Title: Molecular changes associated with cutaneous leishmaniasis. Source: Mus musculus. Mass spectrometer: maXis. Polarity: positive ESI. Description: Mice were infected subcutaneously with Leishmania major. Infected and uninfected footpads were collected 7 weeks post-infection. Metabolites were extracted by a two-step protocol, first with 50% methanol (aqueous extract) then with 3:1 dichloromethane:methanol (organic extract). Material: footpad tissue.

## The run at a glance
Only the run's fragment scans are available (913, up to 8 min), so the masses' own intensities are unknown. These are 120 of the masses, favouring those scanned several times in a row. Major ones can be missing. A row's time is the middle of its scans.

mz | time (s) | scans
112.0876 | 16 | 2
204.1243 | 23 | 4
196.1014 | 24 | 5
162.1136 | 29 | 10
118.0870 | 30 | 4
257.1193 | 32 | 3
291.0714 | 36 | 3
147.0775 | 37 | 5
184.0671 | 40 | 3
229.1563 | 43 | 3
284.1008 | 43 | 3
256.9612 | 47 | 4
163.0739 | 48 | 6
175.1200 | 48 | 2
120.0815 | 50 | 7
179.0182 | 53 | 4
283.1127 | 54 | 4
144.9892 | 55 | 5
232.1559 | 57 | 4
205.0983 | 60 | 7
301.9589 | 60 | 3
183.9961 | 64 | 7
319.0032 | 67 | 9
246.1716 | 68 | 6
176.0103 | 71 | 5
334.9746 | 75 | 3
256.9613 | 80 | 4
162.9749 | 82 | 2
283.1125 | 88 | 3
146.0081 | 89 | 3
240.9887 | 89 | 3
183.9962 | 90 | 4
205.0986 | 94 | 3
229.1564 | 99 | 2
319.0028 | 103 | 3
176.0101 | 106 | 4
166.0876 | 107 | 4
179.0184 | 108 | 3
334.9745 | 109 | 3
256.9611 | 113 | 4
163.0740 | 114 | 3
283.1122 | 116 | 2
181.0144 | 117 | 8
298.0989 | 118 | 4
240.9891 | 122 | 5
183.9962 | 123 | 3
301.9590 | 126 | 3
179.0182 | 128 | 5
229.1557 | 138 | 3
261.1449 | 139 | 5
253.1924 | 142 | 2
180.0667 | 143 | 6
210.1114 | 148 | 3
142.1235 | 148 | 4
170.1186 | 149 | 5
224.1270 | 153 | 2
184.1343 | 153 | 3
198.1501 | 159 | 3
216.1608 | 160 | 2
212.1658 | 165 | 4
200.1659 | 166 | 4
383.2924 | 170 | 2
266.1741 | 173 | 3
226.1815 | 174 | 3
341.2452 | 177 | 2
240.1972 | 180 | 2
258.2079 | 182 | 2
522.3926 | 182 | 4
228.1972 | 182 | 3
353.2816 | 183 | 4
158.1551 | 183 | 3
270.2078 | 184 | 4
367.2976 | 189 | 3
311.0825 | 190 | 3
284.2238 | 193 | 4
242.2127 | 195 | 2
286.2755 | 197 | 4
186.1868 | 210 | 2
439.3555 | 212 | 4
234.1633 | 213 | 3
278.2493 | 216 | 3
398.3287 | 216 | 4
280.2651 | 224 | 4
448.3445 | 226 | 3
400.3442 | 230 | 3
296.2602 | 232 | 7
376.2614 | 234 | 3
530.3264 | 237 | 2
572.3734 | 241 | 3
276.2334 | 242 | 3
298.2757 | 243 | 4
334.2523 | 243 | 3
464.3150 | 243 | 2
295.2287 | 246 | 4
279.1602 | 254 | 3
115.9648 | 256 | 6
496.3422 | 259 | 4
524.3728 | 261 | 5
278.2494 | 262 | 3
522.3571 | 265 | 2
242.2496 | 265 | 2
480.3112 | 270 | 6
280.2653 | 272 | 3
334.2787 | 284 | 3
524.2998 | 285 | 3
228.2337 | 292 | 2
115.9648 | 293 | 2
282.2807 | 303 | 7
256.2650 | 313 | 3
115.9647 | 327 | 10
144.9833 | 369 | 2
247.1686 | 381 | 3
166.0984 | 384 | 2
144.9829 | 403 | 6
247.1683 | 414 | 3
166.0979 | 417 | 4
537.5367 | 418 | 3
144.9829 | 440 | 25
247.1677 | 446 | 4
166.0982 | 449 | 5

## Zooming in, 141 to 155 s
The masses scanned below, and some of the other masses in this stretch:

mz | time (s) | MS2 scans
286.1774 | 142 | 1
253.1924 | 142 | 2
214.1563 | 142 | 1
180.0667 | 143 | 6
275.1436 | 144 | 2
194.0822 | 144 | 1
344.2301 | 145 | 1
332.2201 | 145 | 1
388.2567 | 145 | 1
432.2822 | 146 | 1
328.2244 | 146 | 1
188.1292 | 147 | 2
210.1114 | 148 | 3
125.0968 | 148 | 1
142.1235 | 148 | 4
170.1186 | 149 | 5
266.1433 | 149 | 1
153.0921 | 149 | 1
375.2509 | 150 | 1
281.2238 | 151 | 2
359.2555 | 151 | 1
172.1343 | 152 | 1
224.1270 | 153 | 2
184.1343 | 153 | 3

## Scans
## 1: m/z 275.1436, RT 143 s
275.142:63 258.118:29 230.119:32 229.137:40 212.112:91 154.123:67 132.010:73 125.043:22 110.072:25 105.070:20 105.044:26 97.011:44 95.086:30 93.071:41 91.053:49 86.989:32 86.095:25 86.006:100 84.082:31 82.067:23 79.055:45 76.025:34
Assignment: Tentative composition C12H23N2O3S+. Estimated probability 0.51.
Peak formulas, by exact mass: 275.142 C12H23N2O3S+ precursor | 258.118 C12H20NO3S+ loss of NH3 | 230.119 C11H20NO2S+ loss of CH3NO | 229.137 C11H21N2OS+ loss of CH2O2 | 212.112 C11H18NOS+ loss of CH5NO2 | 154.123 C9H16NO+ | 132.010 C4H6NO2S+ | 125.043 C7H9S+ | 105.070 C8H9+ | 105.044 C6H5N2+ | 97.011 C5H5S+ | 95.086 C7H11+ | 93.071 C7H9+ | 91.053 C7H7+ | 86.989 C3H3OS+ | 86.095 C5H12N+ | 86.006 C3H4NS+ | 84.082 C5H10N+ | 82.067 C5H8N+ | 79.055 C6H7+

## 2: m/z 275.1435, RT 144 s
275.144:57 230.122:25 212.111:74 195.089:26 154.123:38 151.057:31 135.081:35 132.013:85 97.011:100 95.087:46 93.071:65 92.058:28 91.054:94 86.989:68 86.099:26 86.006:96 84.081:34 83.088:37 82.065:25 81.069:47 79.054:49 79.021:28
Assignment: Tentative composition C12H23N2O3S+. Estimated probability 0.51.
Peak formulas, by exact mass: 275.144 C12H23N2O3S+ precursor | 230.122 C11H20NO2S+ loss of CH3NO | 212.111 C11H18NOS+ loss of CH5NO2 | 154.123 C9H16NO+ | 151.057 C9H11S+ | 135.081 C9H11O+ | 132.013 C4H6NO2S+ | 97.011 C5H5S+ | 95.087 C7H11+ | 93.071 C7H9+ | 91.054 C7H7+ | 86.989 C3H3OS+ | 86.006 C3H4NS+ | 84.081 C5H10N+ | 82.065 C5H8N+ | 81.069 C6H9+ | 79.054 C6H7+ | 79.021 C2H7OS+

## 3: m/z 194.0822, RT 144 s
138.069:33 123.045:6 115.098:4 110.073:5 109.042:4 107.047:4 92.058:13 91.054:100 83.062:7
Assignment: Ion formula C10H12NO3+; adduct and structure open. Estimated probability 0.99.
Peak formulas, by exact mass: 123.045 C7H7O2+ loss of C3H5NO | 91.054 C7H7+

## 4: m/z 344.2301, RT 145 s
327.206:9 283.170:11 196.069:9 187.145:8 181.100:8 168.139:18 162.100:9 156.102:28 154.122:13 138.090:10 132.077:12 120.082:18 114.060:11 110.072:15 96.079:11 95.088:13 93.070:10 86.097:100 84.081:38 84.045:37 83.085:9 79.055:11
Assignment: Tentative composition C14H34NO8+. A better scan would help confirm this. Estimated probability 0.88.
Peak formulas, by exact mass: 168.139 C10H18NO+ | 156.102 C8H14NO2+ | 154.122 C9H16NO+ | 93.070 C7H9+ | 83.085 C6H11+ | 79.055 C6H7+

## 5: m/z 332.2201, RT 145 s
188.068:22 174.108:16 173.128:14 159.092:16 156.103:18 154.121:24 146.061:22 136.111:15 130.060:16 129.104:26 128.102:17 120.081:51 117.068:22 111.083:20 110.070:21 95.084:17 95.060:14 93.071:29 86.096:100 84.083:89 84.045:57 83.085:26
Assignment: Fragments with one fitting formula: 129.104 C6H13N2O+, 120.081 C8H10N+, 93.071 C7H9+, 86.096 C5H12N+, 83.085 C6H11+. Often a marker: 120.081 (phenylalanine immonium), 86.096 (leucine or isoleucine immonium); isomers are possible.

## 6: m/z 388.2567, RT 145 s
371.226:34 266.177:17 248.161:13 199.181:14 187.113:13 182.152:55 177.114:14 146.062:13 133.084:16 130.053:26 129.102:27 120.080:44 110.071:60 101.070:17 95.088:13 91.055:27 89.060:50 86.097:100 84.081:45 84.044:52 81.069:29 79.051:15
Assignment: Fragments with one fitting formula: 101.070 C4H9N2O+, 89.060 C4H9O2+, 86.097 C5H12N+, 84.081 C5H10N+. Often a marker: 89.060 (polyethylene glycol unit), 86.097 (leucine or isoleucine immonium), 84.081 (lysine or pipecolate immonium); isomers are possible.

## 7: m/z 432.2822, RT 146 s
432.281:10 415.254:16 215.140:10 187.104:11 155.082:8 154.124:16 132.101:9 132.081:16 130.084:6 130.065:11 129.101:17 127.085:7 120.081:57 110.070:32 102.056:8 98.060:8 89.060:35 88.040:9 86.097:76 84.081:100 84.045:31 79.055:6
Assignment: Ion formula C18H42NO10+; adduct and structure open. Estimated probability 0.92. Likely class: Organooxygen compounds. A better scan would help confirm this.
Peak formulas, by exact mass: 432.281 C18H42NO10+ precursor | 415.254 C18H39O10+ loss of NH3 | 154.124 C9H16NO+ | 89.060 C4H9O2+ | 79.055 C6H7+

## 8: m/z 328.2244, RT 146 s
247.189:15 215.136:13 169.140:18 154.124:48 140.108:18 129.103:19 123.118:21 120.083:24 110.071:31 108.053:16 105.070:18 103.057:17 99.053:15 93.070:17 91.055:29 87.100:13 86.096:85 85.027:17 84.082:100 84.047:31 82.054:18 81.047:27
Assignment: Fragments with one fitting formula: 140.108 C8H14NO+, 123.118 C9H15+, 105.070 C8H9+, 91.055 C7H7+, 86.096 C5H12N+, 84.082 C5H10N+, 81.047 C4H5N2+. Often a marker: 91.055 (benzyl or tropylium), 86.096 (leucine or isoleucine immonium), 84.082 (lysine or pipecolate immonium); isomers are possible. Candidate ion formulas, none certain: C16H30N3O4+, score 0.15.

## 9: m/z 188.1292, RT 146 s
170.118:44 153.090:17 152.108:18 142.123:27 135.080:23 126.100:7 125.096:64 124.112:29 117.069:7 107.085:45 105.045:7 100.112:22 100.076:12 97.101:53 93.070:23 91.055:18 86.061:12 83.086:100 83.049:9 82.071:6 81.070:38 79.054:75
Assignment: Ion C9H18NO3+, likely [M+H]+ of C9H17NO3; structure open. Estimated probability 0.95. Likely class: Fatty Acyls.
Peak formulas, by exact mass: 170.118 C9H16NO2+ loss of H2O | 153.090 C9H13O2+ loss of H2O + NH3 | 152.108 C9H14NO+ loss of 2 H2O | 142.123 C8H16NO+ loss of CH2O2 | 135.080 C9H11O+ loss of 2 H2O + NH3 | 125.096 C8H13O+ loss of CH5NO2 | 124.112 C8H14N+ loss of CH2O2 + H2O | 117.069 C9H9+ | 107.085 C8H11+ | 100.112 C6H14N+ loss of C3H4O3 | 100.076 C5H10NO+ loss of C4H8O2 | 97.101 C7H13+ loss of C2H5NO3 | 93.070 C7H9+ | 91.055 C7H7+ | 86.061 C4H8NO+ | 83.086 C6H11+ | 83.049 C5H7O+ | 81.070 C6H9+ | 79.054 C6H7+
Ranked candidates for C9H17NO3 [M+H]+: 9-amino-9-oxononanoic acid, NC(=O)CCCCCCCC(=O)O (0.44) | other (0.56)

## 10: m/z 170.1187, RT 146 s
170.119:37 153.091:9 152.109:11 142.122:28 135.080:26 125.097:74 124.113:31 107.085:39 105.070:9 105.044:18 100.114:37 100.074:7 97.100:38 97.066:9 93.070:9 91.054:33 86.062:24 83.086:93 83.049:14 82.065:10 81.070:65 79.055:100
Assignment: Elutes with scan 9, and the two masses fit one molecule, C9H17NO3, as [M+H]+ there and [M+H-H2O]+ here. The ion is then C9H16NO2+.
Peak formulas, by exact mass: 170.119 C9H16NO2+ precursor | 153.091 C9H13O2+ loss of NH3 | 152.109 C9H14NO+ loss of H2O | 142.122 C8H16NO+ loss of CO | 135.080 C9H11O+ loss of H2O + NH3 | 125.097 C8H13O+ loss of CH3NO | 124.113 C8H14N+ loss of CH2O2 | 107.085 C8H11+ loss of CH5NO2 | 105.070 C8H9+ | 97.100 C7H13+ loss of C2H3NO2 | 97.066 C6H9O+ loss of C3H7NO | 93.070 C7H9+ loss of C2H7NO2 | 91.054 C7H7+ | 83.086 C6H11+ loss of C3H5NO2 | 83.049 C5H7O+ loss of C4H9NO | 82.065 C5H8N+ loss of C4H8O2 | 81.070 C6H9+ loss of C3H7NO2 | 79.055 C6H7+ loss of C3H9NO2

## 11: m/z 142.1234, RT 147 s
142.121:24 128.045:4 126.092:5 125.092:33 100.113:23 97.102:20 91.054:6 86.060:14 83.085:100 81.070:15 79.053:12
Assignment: Ion formula C8H16NO+; adduct and structure open. Estimated probability 1.00.
Peak formulas, by exact mass: 126.092 C7H12NO+ loss of CH4 | 100.113 C6H14N+ loss of C2H2O | 97.102 C7H13+ loss of CH3NO | 86.060 C4H8NO+ loss of C4H8 | 83.085 C6H11+ loss of C2H5NO | 81.070 C6H9+ loss of C2H7NO | 79.053 C6H7+

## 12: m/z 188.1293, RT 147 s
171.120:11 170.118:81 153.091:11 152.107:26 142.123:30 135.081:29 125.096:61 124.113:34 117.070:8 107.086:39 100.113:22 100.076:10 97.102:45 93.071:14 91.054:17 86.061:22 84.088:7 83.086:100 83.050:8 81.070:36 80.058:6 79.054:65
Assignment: Ion formula C9H18NO3+; adduct and structure open. Estimated probability 1.00. Likely class: Fatty Acyls.
Peak formulas, by exact mass: 170.118 C9H16NO2+ loss of H2O | 153.091 C9H13O2+ loss of H2O + NH3 | 152.107 C9H14NO+ loss of 2 H2O | 142.123 C8H16NO+ loss of CH2O2 | 135.081 C9H11O+ loss of 2 H2O + NH3 | 125.096 C8H13O+ loss of CH5NO2 | 124.113 C8H14N+ loss of CH2O2 + H2O | 117.070 C9H9+ | 107.086 C8H11+ | 100.113 C6H14N+ loss of C3H4O3 | 100.076 C5H10NO+ loss of C4H8O2 | 97.102 C7H13+ loss of C2H5NO3 | 93.071 C7H9+ | 91.054 C7H7+ | 86.061 C4H8NO+ | 83.086 C6H11+ | 83.050 C5H7O+ | 81.070 C6H9+ | 79.054 C6H7+

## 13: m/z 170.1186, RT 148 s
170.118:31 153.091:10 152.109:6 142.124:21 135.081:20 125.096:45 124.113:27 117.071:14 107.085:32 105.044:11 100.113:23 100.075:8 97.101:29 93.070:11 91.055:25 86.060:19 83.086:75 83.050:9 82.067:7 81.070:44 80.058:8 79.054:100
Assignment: Appears at about the same time as scan 9, and the two masses fit one molecule, C9H17NO3, as [M+H]+ there and [M+H-H2O]+ here. So this ion is probably C9H16NO2+.
Peak formulas, by exact mass: 170.118 C9H16NO2+ precursor | 153.091 C9H13O2+ loss of NH3 | 152.109 C9H14NO+ loss of H2O | 142.124 C8H16NO+ loss of CO | 135.081 C9H11O+ loss of H2O + NH3 | 125.096 C8H13O+ loss of CH3NO | 124.113 C8H14N+ loss of CH2O2 | 117.071 C9H9+ loss of 2 H2O + NH3 | 107.085 C8H11+ loss of CH5NO2 | 100.113 C6H14N+ loss of C3H2O2 | 100.075 C5H10NO+ loss of C4H6O | 97.101 C7H13+ loss of C2H3NO2 | 93.070 C7H9+ loss of C2H7NO2 | 91.055 C7H7+ | 86.060 C4H8NO+ loss of C5H8O | 83.086 C6H11+ loss of C3H5NO2 | 83.050 C5H7O+ loss of C4H9NO | 82.067 C5H8N+ loss of C4H8O2 | 81.070 C6H9+ loss of C3H7NO2 | 79.054 C6H7+ loss of C3H9NO2

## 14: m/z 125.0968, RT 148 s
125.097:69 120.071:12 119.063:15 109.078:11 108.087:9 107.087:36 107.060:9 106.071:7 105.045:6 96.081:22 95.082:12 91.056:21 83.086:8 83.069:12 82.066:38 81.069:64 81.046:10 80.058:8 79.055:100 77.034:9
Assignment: Ion C8H13O+, likely [M+H]+ of C8H12O; structure open. Estimated probability 0.88.
Peak formulas, by exact mass: 125.097 C8H13O+ precursor | 107.087 C8H11+ loss of H2O | 91.056 C7H7+ | 83.086 C6H11+ loss of C2H2O | 81.069 C6H9+ loss of C2H4O | 79.055 C6H7+ loss of C2H6O

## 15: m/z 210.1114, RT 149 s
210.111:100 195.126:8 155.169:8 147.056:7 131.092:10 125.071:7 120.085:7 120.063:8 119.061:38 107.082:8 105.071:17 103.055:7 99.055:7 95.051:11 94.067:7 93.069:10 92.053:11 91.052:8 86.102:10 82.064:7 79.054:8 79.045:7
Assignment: Appears at about the same time as scan 9, and the two masses fit one molecule, C9H17NO3, as [M+H]+ there and [M+Na]+ here. The ion is then C9H17NNaO3+.

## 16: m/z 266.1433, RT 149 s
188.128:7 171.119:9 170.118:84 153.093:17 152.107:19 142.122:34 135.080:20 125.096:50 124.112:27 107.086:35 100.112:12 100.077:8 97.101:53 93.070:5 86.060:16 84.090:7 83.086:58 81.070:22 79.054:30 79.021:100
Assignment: Candidate ion formulas, none certain: C11H24NO4S+, score 0.55. If right, neutral C11H23NO4S, [M+H]+. Assuming C11H24NO4S+: peaks explained: 188.128 C9H18NO3+, 170.118 C9H16NO2+, 153.093 C9H13O2+, 152.107 C9H14NO+, 142.122 C8H16NO+, 135.080 C9H11O+, 125.096 C8H13O+, 124.112 C8H14N+, 107.086 C8H11+, 100.112 C6H14N+, 100.077 C5H10NO+, 97.101 C7H13+, 93.070 C7H9+, 86.060 C4H8NO+, 83.086 C6H11+, 81.070 C6H9+, 79.054 C6H7+, 79.021 C2H7OS+.

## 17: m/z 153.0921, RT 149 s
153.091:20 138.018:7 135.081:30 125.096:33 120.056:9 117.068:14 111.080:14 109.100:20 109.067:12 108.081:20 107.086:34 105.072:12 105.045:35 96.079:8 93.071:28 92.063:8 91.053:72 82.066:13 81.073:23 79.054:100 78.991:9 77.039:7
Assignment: Ion formula C9H13O2+; adduct and structure open. Estimated probability 0.99.
Peak formulas, by exact mass: 153.091 C9H13O2+ precursor | 135.081 C9H11O+ loss of H2O | 125.096 C8H13O+ loss of CO | 111.080 C7H11O+ loss of C2H2O | 107.086 C8H11+ loss of CH2O2 | 93.071 C7H9+ loss of C2H4O2 | 91.053 C7H7+ loss of C2H6O2 | 79.054 C6H7+ loss of C3H6O2 | 77.039 C6H5+ loss of C3H8O2

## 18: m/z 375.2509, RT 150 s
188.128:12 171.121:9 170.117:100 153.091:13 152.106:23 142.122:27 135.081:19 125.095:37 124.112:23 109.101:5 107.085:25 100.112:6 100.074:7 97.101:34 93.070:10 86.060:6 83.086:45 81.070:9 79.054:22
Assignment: Elutes with scan 9, and the two masses fit one molecule, C9H17NO3, as [M+H]+ there and [2M+H]+ here. That would make the ion C18H35N2O6+.
Peak formulas, by exact mass: 188.128 C9H18NO3+ | 170.117 C9H16NO2+ | 153.091 C9H13O2+ | 152.106 C9H14NO+ | 142.122 C8H16NO+ | 135.081 C9H11O+ | 125.095 C8H13O+ | 124.112 C8H14N+ | 109.101 C8H13+ | 107.085 C8H11+ | 100.112 C6H14N+ | 100.074 C5H10NO+ | 97.101 C7H13+ | 93.070 C7H9+ | 86.060 C4H8NO+ | 83.086 C6H11+ | 81.070 C6H9+ | 79.054 C6H7+

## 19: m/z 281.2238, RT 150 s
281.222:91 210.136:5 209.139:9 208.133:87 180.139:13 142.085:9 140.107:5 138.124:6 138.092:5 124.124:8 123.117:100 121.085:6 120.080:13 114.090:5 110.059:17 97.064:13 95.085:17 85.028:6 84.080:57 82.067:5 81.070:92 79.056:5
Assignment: Fragments with one fitting formula: 84.080 C5H10N+. Often a marker: 84.080 (lysine or pipecolate immonium); isomers are possible. Candidate ion formulas, none certain: C16H29N2O2+, score 0.42.

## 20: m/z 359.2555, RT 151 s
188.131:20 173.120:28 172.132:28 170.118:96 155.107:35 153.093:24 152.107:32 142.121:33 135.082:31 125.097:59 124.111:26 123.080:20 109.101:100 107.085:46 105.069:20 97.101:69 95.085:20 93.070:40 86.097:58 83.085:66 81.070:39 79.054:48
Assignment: Tentative composition C18H35N2O5+. This ion alone may not settle the call. Estimated probability 0.56.
Peak formulas, by exact mass: 172.132 C9H18NO2+ | 170.118 C9H16NO2+ | 155.107 C9H15O2+ | 153.093 C9H13O2+ | 152.107 C9H14NO+ | 125.097 C8H13O+ | 124.111 C8H14N+ | 123.080 C8H11O+ | 109.101 C8H13+ | 107.085 C8H11+ | 105.069 C8H9+ | 97.101 C7H13+ | 95.085 C7H11+ | 93.070 C7H9+ | 86.097 C5H12N+ | 83.085 C6H11+ | 81.070 C6H9+ | 79.054 C6H7+

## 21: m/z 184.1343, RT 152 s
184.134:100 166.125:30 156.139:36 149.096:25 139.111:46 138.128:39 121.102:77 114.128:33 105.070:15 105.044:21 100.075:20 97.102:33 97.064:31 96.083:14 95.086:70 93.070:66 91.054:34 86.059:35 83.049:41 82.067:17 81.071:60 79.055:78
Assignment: Ion formula C10H18NO2+; adduct and structure open. Estimated probability 1.00.
Peak formulas, by exact mass: 184.134 C10H18NO2+ precursor | 166.125 C10H16NO+ loss of H2O | 156.139 C9H18NO+ loss of CO | 149.096 C10H13O+ loss of H2O + NH3 | 139.111 C9H15O+ loss of CH3NO | 138.128 C9H16N+ loss of CH2O2 | 121.102 C9H13+ loss of CH5NO2 | 114.128 C7H16N+ loss of C3H2O2 | 105.070 C8H9+ | 100.075 C5H10NO+ loss of C5H8O | 97.102 C7H13+ loss of C3H5NO2 | 97.064 C6H9O+ loss of C4H9NO | 95.086 C7H11+ loss of C3H7NO2 | 93.070 C7H9+ loss of C3H9NO2 | 91.054 C7H7+ | 86.059 C4H8NO+ loss of C6H10O | 83.049 C5H7O+ | 81.071 C6H9+ | 79.055 C6H7+

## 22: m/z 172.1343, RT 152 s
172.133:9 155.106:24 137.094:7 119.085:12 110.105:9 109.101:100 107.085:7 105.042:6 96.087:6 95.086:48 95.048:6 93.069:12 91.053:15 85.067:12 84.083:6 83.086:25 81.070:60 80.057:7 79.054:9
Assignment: Ion formula C9H18NO2+; adduct and structure open. A better scan would help confirm this. Estimated probability 0.98.
Peak formulas, by exact mass: 172.133 C9H18NO2+ precursor | 155.106 C9H15O2+ loss of NH3 | 119.085 C9H11+ loss of 2 H2O + NH3 | 109.101 C8H13+ loss of CH5NO2 | 107.085 C8H11+ | 95.086 C7H11+ loss of C2H7NO2 | 95.048 C6H7O+ | 93.069 C7H9+ | 91.053 C7H7+ | 83.086 C6H11+ loss of C3H7NO2 | 81.070 C6H9+ loss of C3H9NO2 | 79.054 C6H7+

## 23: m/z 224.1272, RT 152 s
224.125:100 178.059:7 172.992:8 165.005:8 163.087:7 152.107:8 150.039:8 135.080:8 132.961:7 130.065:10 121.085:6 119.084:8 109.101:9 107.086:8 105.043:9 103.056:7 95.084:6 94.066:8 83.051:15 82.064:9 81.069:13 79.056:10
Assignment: Ion C10H19NNaO3+, likely [M+Na]+ of C10H19NO3; structure open. Estimated probability 0.91. Likely class: Fatty Acyls. This ion alone may not settle the call.
Peak formulas, by exact mass: 224.125 C10H19NNaO3+ precursor | 152.107 C9H14NO+ | 121.085 C5H13O3+ | 109.101 C8H13+ | 107.086 C8H11+ | 103.056 C8H7+ | 94.066 C6H8N+ | 83.051 C5H7O+ | 79.056 C6H7+

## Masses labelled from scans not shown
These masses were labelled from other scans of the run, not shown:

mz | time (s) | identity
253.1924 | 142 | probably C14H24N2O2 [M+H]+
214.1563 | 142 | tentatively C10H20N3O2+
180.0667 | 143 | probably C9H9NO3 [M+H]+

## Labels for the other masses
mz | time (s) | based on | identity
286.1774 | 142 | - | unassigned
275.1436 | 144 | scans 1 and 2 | tentatively C12H23N2O3S+
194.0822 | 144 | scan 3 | C10H12NO3+
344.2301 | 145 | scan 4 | tentatively C14H34NO8+
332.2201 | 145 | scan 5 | unassigned
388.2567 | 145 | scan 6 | unassigned
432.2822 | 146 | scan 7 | probably C18H42NO10+
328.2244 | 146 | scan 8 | unassigned
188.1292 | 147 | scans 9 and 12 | probably C9H17NO3 [M+H]+
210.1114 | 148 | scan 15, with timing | probably [M+Na]+ of the molecule that gives 188.1292 (C9H17NO3)
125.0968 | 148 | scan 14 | probably C8H12O [M+H]+
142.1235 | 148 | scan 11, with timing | probably [M+NH4]+ of the molecule that gives 125.0968 (C8H12O)
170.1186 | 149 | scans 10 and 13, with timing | probably [M+H-H2O]+ of the molecule that gives 188.1292 (C9H17NO3)
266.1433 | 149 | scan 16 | unassigned
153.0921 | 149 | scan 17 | C9H13O2+
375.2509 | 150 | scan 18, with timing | probably [2M+H]+ of the molecule that gives 188.1292 (C9H17NO3)
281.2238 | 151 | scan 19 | unassigned
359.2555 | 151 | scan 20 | tentatively C18H35N2O5+
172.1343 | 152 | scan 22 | probably C9H18NO2+
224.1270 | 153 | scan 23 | probably C10H19NO3 [M+Na]+
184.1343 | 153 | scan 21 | C10H18NO2+

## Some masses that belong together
- At 147 s, 4 masses probably come from one molecule, C9H17NO3: 188.1292 [M+H]+, 210.1114 [M+Na]+, 170.1186 [M+H-H2O]+ and 375.2509 [2M+H]+.
- At 148 s, 2 masses probably come from one molecule, C8H12O: 125.0968 [M+H]+ and 142.1235 [M+NH4]+.